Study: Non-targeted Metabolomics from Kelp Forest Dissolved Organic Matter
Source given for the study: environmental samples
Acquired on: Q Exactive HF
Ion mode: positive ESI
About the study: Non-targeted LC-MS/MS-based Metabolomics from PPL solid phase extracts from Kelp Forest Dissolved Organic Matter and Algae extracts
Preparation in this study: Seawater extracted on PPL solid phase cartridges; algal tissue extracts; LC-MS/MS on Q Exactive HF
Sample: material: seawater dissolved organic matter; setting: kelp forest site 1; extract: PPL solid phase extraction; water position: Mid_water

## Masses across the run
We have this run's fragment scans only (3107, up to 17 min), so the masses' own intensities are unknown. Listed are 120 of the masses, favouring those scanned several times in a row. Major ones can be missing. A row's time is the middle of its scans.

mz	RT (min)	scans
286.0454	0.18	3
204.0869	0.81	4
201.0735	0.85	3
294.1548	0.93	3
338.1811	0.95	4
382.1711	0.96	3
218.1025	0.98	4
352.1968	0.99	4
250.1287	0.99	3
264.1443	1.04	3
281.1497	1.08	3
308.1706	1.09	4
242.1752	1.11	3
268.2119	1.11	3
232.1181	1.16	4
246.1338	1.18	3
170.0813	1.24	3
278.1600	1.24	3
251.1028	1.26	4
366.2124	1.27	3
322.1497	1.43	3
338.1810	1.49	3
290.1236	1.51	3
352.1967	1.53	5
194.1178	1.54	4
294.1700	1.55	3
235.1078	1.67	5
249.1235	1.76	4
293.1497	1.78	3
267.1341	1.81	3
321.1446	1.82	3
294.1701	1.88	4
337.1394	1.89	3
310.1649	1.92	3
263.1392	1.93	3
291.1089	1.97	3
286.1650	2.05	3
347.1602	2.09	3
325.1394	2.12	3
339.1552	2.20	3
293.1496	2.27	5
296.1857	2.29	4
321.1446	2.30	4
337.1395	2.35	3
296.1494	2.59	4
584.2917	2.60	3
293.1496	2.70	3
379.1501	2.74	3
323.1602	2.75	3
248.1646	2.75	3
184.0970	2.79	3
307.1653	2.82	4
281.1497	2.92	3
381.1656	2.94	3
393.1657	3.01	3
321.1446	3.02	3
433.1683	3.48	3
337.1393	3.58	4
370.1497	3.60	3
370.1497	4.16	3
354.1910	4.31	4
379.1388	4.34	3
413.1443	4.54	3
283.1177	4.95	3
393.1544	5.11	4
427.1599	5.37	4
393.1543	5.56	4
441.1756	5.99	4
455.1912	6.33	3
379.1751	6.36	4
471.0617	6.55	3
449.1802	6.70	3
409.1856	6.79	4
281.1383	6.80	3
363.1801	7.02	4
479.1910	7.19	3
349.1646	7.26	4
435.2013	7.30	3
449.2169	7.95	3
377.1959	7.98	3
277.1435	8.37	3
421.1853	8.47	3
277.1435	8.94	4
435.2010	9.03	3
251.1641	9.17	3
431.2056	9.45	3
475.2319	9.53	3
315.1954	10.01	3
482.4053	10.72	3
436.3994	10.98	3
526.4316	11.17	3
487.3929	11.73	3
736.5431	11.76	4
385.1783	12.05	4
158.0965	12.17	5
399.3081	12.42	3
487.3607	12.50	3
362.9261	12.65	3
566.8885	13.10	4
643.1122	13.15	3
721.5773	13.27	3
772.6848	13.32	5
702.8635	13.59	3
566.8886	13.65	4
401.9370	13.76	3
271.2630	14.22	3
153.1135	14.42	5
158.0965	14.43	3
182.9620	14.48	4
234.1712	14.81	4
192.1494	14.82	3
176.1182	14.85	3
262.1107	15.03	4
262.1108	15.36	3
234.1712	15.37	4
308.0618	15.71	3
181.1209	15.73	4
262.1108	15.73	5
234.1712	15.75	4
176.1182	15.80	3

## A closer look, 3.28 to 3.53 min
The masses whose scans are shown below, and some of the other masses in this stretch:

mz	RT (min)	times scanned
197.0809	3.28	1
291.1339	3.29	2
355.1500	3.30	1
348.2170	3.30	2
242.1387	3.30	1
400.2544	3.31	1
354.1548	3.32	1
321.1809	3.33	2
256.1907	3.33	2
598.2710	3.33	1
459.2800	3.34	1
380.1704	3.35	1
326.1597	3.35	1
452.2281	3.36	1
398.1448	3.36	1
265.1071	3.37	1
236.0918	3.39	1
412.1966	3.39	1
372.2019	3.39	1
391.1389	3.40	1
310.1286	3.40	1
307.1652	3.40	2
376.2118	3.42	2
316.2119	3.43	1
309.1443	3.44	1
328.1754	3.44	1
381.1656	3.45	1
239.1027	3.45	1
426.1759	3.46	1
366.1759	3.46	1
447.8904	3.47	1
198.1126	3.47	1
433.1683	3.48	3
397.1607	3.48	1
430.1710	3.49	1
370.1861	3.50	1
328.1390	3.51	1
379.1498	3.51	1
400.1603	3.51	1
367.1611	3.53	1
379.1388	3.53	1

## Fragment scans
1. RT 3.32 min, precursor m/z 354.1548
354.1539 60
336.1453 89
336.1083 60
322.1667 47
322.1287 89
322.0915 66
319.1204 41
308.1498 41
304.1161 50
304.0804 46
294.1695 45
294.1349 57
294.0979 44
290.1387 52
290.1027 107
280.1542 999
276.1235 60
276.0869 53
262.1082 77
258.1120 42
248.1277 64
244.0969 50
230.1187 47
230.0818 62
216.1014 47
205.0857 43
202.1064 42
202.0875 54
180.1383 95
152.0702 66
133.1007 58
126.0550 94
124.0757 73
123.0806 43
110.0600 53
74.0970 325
Ion C17H24NO7+, likely [M+H]+ of C17H23NO7; structure open.
Assigned peaks:
- 354.1539 precursor
- 336.1453 C17H22NO6+
- 322.1287 C16H20NO6+
- 308.1498 C16H22NO5+
- 294.1349 C15H20NO5+
- 294.0979 C14H16NO6+
- 290.1387 C16H20NO4+
- 290.1027 C15H16NO5+
- 280.1542 C15H22NO4+
- 276.1235 C15H18NO4+
- 276.0869 C14H14NO5+
- 262.1082 C14H16NO4+
- 258.1120 C15H16NO3+
- 248.1277 C14H18NO3+
- 244.0969 C14H14NO3+
- 230.1187 C14H16NO2+
- 216.1014 C13H14NO2+
- 205.0857 C12H13O3+
- 202.0875 C12H12NO2+
- 180.1383 C11H18NO+
- 152.0702 C8H10NO2+
- 133.1007 C10H13+
- 126.0550 C6H8NO2+
- 124.0757 C7H10NO+
- 123.0806 C8H11O+
- 110.0600 C6H8NO+
- 74.0970 C4H12N+

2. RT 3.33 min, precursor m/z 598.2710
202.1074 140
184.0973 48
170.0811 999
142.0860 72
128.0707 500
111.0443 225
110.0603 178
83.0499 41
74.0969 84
Tentative composition C25H44NO15+.
Assigned peaks:
- 202.1074 C9H16NO4+
- 184.0973 C9H14NO3+
- 170.0811 C8H12NO3+
- 142.0860 C7H12NO2+
- 128.0707 C6H10NO2+
- 111.0443 C6H7O2+
- 110.0603 C6H8NO+
- 83.0499 C5H7O+
- 74.0969 C4H12N+

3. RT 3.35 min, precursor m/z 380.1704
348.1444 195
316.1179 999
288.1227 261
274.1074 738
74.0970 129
Composition C19H26NO7+; not identified further.
Assigned peaks:
- 348.1444 C18H22NO6+
- 316.1179 C17H18NO5+
- 288.1227 C16H18NO4+
- 274.1074 C15H16NO4+
- 74.0970 C4H12N+

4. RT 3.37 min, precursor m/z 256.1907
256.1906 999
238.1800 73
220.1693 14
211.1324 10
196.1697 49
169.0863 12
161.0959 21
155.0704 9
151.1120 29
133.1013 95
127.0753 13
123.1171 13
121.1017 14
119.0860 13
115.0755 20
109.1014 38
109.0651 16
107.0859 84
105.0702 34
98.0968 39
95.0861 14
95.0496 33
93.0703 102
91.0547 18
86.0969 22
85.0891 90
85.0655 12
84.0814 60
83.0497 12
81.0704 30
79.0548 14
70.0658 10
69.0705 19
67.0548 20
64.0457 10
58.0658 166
Composition C14H26NO3+; not identified further.
Assigned peaks:
- 256.1906 precursor
- 238.1800 C14H24NO2+
- 220.1693 C14H22NO+
- 211.1324 C12H19O3+
- 196.1697 C12H22NO+
- 169.0863 C9H13O3+
- 161.0959 C11H13O+
- 155.0704 C8H11O3+
- 151.1120 C10H15O+
- 133.1013 C10H13+
- 127.0753 C7H11O2+
- 123.1171 C9H15+
- 121.1017 C9H13+
- 119.0860 C9H11+
- 115.0755 C6H11O2+
- 109.1014 C8H13+
- 109.0651 C7H9O+
- 107.0859 C8H11+
- 105.0702 C8H9+
- 98.0968 C6H12N+
- 95.0861 C7H11+
- 95.0496 C6H7O+
- 93.0703 C7H9+
- 91.0547 C7H7+
- 86.0969 C5H12N+
- 85.0655 C5H9O+
- 84.0814 C5H10N+
- 83.0497 C5H7O+
- 81.0704 C6H9+
- 79.0548 C6H7+
- 70.0658 C4H8N+
- 69.0705 C5H9+
- 67.0548 C5H7+
- 58.0658 C3H8N+

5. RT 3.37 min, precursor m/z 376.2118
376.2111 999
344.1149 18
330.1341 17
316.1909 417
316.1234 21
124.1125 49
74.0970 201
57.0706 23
Composition C21H30NO5+; not identified further.
Assigned peaks:
- 376.2111 precursor
- 316.1909 C19H26NO3+
- 124.1125 C8H14N+
- 74.0970 C4H12N+
- 57.0706 C4H9+

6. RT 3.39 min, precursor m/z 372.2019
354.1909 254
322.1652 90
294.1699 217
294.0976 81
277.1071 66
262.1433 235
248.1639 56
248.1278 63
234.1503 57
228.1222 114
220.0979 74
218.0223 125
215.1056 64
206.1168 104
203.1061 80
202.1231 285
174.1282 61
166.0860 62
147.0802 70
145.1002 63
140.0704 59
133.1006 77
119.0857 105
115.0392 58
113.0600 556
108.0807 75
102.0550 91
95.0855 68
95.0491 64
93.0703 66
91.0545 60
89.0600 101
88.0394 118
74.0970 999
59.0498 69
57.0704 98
Composition C18H30NO7+; not identified further.
Assigned peaks:
- 354.1909 C18H28NO6+
- 322.1652 C17H24NO5+
- 294.1699 C16H24NO4+
- 277.1071 C15H17O5+
- 262.1433 C15H20NO3+
- 248.1639 C15H22NO2+
- 203.1061 C13H15O2+
- 202.1231 C13H16NO+
- 174.1282 C12H16N+
- 166.0860 C9H12NO2+
- 147.0802 C10H11O+
- 140.0704 C7H10NO2+
- 133.1006 C10H13+
- 119.0857 C9H11+
- 115.0392 C5H7O3+
- 113.0600 C6H9O2+
- 108.0807 C7H10N+
- 102.0550 C4H8NO2+
- 95.0855 C7H11+
- 95.0491 C6H7O+
- 93.0703 C7H9+
- 91.0545 C7H7+
- 89.0600 C4H9O2+
- 88.0394 C3H6NO2+
- 74.0970 C4H12N+
- 59.0498 C3H7O+
- 57.0704 C4H9+

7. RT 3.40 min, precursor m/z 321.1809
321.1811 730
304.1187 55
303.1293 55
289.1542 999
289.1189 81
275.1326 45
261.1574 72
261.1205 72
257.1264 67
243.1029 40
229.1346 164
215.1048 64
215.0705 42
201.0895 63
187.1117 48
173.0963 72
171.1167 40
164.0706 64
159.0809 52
Tentative composition C17H25N2O4+. This spectrum alone may not be enough to confirm it.
Assigned peaks:
- 321.1811 precursor
- 289.1542 C16H21N2O3+
- 243.1029 C15H15O3+
- 229.1346 C14H17N2O+
- 187.1117 C13H15O+
- 173.0963 C12H13O+
- 171.1167 C13H15+
- 164.0706 C9H10NO2+
- 159.0809 C11H11O+

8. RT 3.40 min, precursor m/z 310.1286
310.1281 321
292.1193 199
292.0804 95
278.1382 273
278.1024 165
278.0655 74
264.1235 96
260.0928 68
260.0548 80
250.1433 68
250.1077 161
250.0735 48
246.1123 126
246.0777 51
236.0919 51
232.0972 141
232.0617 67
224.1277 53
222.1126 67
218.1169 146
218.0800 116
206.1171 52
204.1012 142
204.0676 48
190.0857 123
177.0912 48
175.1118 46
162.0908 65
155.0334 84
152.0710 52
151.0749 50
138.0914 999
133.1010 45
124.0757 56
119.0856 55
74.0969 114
Composition C15H20NO6+; not identified further. May be an in-source fragment.
Assigned peaks:
- 310.1281 precursor
- 292.1193 C15H18NO5+
- 278.1024 C14H16NO5+
- 264.1235 C14H18NO4+
- 260.0928 C14H14NO4+
- 250.1077 C13H16NO4+
- 246.1123 C14H16NO3+
- 236.0919 C12H14NO4+
- 232.0972 C13H14NO3+
- 232.0617 C12H10NO4+
- 224.1277 C12H18NO3+
- 222.1126 C12H16NO3+
- 218.1169 C13H16NO2+
- 206.1171 C12H16NO2+
- 190.0857 C11H12NO2+
- 177.0912 C11H13O2+
- 175.1118 C12H15O+
- 162.0908 C10H12NO+
- 155.0334 C7H7O4+
- 152.0710 C8H10NO2+
- 151.0749 C9H11O2+
- 138.0914 C8H12NO+
- 133.1010 C10H13+
- 124.0757 C7H10NO+
- 119.0856 C9H11+
- 74.0969 C4H12N+

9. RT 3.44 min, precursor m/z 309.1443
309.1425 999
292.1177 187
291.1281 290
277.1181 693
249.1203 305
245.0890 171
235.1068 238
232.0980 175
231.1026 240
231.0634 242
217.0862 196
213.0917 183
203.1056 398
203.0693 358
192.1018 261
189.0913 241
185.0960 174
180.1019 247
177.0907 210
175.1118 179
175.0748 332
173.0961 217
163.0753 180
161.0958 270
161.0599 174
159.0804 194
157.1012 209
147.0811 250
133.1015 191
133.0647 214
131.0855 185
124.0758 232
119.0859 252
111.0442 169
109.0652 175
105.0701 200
Neutral losses: NH3 to 292.1177, CH4O to 277.1181, C5H7NO3 to 180.1019. Fragments with one fitting formula: 159.0804 C11H11O+, 157.1012 C12H13+, 133.1015 C10H13+, 133.0647 C9H9O+, 131.0855 C10H11+, 124.0758 C7H10NO+, 119.0859 C9H11+, 111.0442 C6H7O2+, 109.0652 C7H9O+, 105.0701 C8H9+. No formula scored well. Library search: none.

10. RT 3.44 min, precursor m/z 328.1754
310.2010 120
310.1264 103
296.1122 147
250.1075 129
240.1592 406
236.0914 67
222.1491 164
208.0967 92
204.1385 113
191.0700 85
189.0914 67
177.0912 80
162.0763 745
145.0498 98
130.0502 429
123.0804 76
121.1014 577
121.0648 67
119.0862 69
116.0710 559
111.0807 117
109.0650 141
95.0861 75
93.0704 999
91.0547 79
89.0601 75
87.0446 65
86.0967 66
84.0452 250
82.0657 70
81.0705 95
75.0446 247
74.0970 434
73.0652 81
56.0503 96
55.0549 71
Ion C16H26NO6+, likely [M+H]+ of C16H25NO6; structure open.
Assigned peaks:
- 250.1075 C13H16NO4+
- 240.1592 C13H22NO3+
- 222.1491 C13H20NO2+
- 208.0967 C11H14NO3+
- 204.1385 C13H18NO+
- 177.0912 C11H13O2+
- 162.0763 C6H12NO4+
- 145.0498 C6H9O4+
- 130.0502 C5H8NO3+
- 123.0804 C8H11O+
- 121.1014 C9H13+
- 121.0648 C8H9O+
- 119.0862 C9H11+
- 116.0710 C5H10NO2+
- 111.0807 C7H11O+
- 109.0650 C7H9O+
- 95.0861 C7H11+
- 93.0704 C7H9+
- 91.0547 C7H7+
- 89.0601 C4H9O2+
- 87.0446 C4H7O2+
- 86.0967 C5H12N+
- 84.0452 C4H6NO+
- 82.0657 C5H8N+
- 81.0705 C6H9+
- 75.0446 C3H7O2+
- 74.0970 C4H12N+
- 73.0652 C4H9O+
- 56.0503 C3H6N+
- 55.0549 C4H7+
Chance of each structure for C16H25NO6 [M+H]+:
- 19% COC(=O)CCC(NCC=C(C)CCC=C(C)C(=O)O)C(=O)O (in silico)
- 81% none of these

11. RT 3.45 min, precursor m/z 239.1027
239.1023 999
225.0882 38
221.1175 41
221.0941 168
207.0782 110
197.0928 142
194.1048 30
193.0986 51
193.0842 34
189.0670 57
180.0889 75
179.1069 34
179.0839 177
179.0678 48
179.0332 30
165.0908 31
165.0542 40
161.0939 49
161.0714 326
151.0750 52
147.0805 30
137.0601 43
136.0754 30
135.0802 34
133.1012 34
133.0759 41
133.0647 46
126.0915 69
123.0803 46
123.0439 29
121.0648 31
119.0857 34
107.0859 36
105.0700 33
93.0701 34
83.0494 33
Ion C11H15N2O4+, likely [M+H]+ of C11H14N2O4; structure open.
Assigned peaks:
- 239.1023 precursor
- 225.0882 C10H13N2O4+
- 197.0928 C9H13N2O3+
- 189.0670 C10H9N2O2+
- 179.0332 C9H7O4+
- 165.0908 C10H13O2+
- 165.0542 C9H9O3+
- 161.0714 C9H9N2O+
- 151.0750 C9H11O2+
- 147.0805 C10H11O+
- 137.0601 C8H9O2+
- 136.0754 C8H10NO+
- 135.0802 C9H11O+
- 133.1012 C10H13+
- 133.0759 C8H9N2+
- 133.0647 C9H9O+
- 126.0915 C7H12NO+
- 123.0803 C8H11O+
- 123.0439 C7H7O2+
- 121.0648 C8H9O+
- 119.0857 C9H11+
- 107.0859 C8H11+
- 105.0700 C8H9+
- 93.0701 C7H9+
- 83.0494 C5H7O+
Chance of each structure for C11H14N2O4 [M+H]+:
- 27% 3-[5-(3-methoxy-3-oxopropyl)pyrazin-2-yl]propanoic acid, COC(=O)CCc1cnc(CCC(=O)O)cn1
- 73% none of these

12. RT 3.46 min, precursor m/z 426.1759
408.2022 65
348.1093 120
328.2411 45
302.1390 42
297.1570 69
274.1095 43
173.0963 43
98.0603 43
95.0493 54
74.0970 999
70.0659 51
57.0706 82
Tentative composition C20H28NO9+.
Assigned peaks:
- 348.1093 C17H18NO7+
- 302.1390 C17H20NO4+
- 173.0963 C12H13O+
- 95.0493 C6H7O+
- 57.0706 C4H9+

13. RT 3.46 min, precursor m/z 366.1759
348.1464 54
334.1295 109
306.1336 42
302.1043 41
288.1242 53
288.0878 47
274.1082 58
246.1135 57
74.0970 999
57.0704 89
Ranked ion formulas (unconfirmed): C15H28NO9+, score 0.53. Under C15H28NO9+: assigned product ions: 246.1135 C14H16NO3+, 57.0704 C4H9+. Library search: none.

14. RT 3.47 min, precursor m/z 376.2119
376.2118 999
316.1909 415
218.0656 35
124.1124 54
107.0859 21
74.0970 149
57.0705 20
Composition C21H30NO5+; not identified further.
Assigned peaks:
- 376.2118 precursor
- 316.1909 C19H26NO3+
- 124.1124 C8H14N+
- 107.0859 C8H11+
- 74.0970 C4H12N+
- 57.0705 C4H9+

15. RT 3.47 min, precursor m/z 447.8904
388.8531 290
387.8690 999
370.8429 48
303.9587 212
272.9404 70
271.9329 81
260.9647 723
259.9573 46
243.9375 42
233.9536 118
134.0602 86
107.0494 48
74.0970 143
Likely inorganic or metal-containing ion.

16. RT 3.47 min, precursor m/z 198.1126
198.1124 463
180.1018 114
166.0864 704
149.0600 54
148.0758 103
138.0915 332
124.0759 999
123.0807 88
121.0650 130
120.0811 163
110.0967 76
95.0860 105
Composition C10H16NO3+; not identified further.
Assigned peaks:
- 198.1124 precursor
- 180.1018 C10H14NO2+
- 166.0864 C9H12NO2+
- 149.0600 C9H9O2+
- 148.0758 C9H10NO+
- 138.0915 C8H12NO+
- 124.0759 C7H10NO+
- 123.0807 C8H11O+
- 121.0650 C8H9O+
- 120.0811 C8H10N+
- 110.0967 C7H12N+
- 95.0860 C7H11+

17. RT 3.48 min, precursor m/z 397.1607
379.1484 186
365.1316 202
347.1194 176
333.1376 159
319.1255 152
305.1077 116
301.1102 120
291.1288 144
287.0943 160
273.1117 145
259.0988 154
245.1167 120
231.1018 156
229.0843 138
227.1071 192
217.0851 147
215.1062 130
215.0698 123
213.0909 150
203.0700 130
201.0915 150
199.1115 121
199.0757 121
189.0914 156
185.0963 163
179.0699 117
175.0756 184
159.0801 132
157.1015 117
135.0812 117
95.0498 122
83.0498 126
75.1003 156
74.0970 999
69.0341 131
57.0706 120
Fragments with one fitting formula: 157.1015 C12H13+, 83.0498 C5H7O+, 74.0970 C4H12N+, 69.0341 C4H5O+. No formula scored well. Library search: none.

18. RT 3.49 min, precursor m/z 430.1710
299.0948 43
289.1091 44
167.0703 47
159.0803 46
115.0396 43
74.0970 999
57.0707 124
Tentative composition C19H28NO10+. This ion alone may not settle the call.
Assigned peaks:
- 167.0703 C9H11O3+
- 159.0803 C11H11O+
- 115.0396 C5H7O3+
- 57.0707 C4H9+

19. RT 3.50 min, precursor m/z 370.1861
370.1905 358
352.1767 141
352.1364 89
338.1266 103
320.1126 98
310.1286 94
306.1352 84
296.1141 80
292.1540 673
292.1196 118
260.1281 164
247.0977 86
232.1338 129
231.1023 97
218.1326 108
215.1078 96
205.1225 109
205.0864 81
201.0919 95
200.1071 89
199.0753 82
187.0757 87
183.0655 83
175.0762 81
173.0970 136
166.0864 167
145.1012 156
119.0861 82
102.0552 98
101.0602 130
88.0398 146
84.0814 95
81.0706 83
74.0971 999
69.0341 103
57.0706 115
Tentative composition C18H28NO7+.
Assigned peaks:
- 370.1905 precursor
- 352.1767 C18H26NO6+
- 310.1286 C15H20NO6+
- 296.1141 C14H18NO6+
- 292.1540 C16H22NO4+
- 260.1281 C15H18NO3+
- 232.1338 C14H18NO2+
- 205.1225 C13H17O2+
- 205.0864 C12H13O3+
- 201.0919 C13H13O2+
- 200.1071 C13H14NO+
- 199.0753 C13H11O2+
- 187.0757 C12H11O2+
- 183.0655 C9H11O4+
- 175.0762 C11H11O2+
- 173.0970 C12H13O+
- 166.0864 C9H12NO2+
- 145.1012 C11H13+
- 119.0861 C9H11+
- 102.0552 C4H8NO2+
- 101.0602 C5H9O2+
- 88.0398 C3H6NO2+
- 84.0814 C5H10N+
- 81.0706 C6H9+
- 74.0971 C4H12N+
- 69.0341 C4H5O+
- 57.0706 C4H9+

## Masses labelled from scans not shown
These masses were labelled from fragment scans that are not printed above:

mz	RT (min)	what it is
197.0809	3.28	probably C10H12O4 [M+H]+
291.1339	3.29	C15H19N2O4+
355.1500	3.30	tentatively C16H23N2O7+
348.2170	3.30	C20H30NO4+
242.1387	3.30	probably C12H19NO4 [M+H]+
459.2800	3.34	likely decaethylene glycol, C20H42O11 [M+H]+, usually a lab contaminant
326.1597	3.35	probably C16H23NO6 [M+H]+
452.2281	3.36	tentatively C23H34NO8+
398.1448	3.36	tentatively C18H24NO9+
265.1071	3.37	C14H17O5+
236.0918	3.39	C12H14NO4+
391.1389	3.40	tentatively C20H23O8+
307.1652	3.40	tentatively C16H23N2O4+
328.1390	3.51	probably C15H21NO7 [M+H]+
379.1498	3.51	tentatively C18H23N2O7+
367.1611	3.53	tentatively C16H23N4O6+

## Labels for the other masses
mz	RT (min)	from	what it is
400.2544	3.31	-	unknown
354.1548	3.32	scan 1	probably C17H23NO7 [M+H]+
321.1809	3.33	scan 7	tentatively C17H25N2O4+
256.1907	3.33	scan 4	C14H26NO3+
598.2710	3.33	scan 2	tentatively C25H44NO15+
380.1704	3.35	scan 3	C19H26NO7+
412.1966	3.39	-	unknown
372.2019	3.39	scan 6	C18H30NO7+
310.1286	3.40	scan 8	C15H20NO6+
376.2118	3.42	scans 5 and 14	C21H30NO5+
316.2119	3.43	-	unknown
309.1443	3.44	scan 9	unknown
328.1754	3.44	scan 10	probably C16H25NO6 [M+H]+
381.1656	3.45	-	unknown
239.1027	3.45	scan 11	probably C11H14N2O4 [M+H]+
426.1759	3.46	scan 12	tentatively C20H28NO9+
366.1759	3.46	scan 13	unknown
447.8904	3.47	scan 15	probably an inorganic or metal-containing ion
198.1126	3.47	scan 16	C10H16NO3+
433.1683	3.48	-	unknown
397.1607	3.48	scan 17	unknown
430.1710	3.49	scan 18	tentatively C19H28NO10+
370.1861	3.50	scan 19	tentatively C18H28NO7+
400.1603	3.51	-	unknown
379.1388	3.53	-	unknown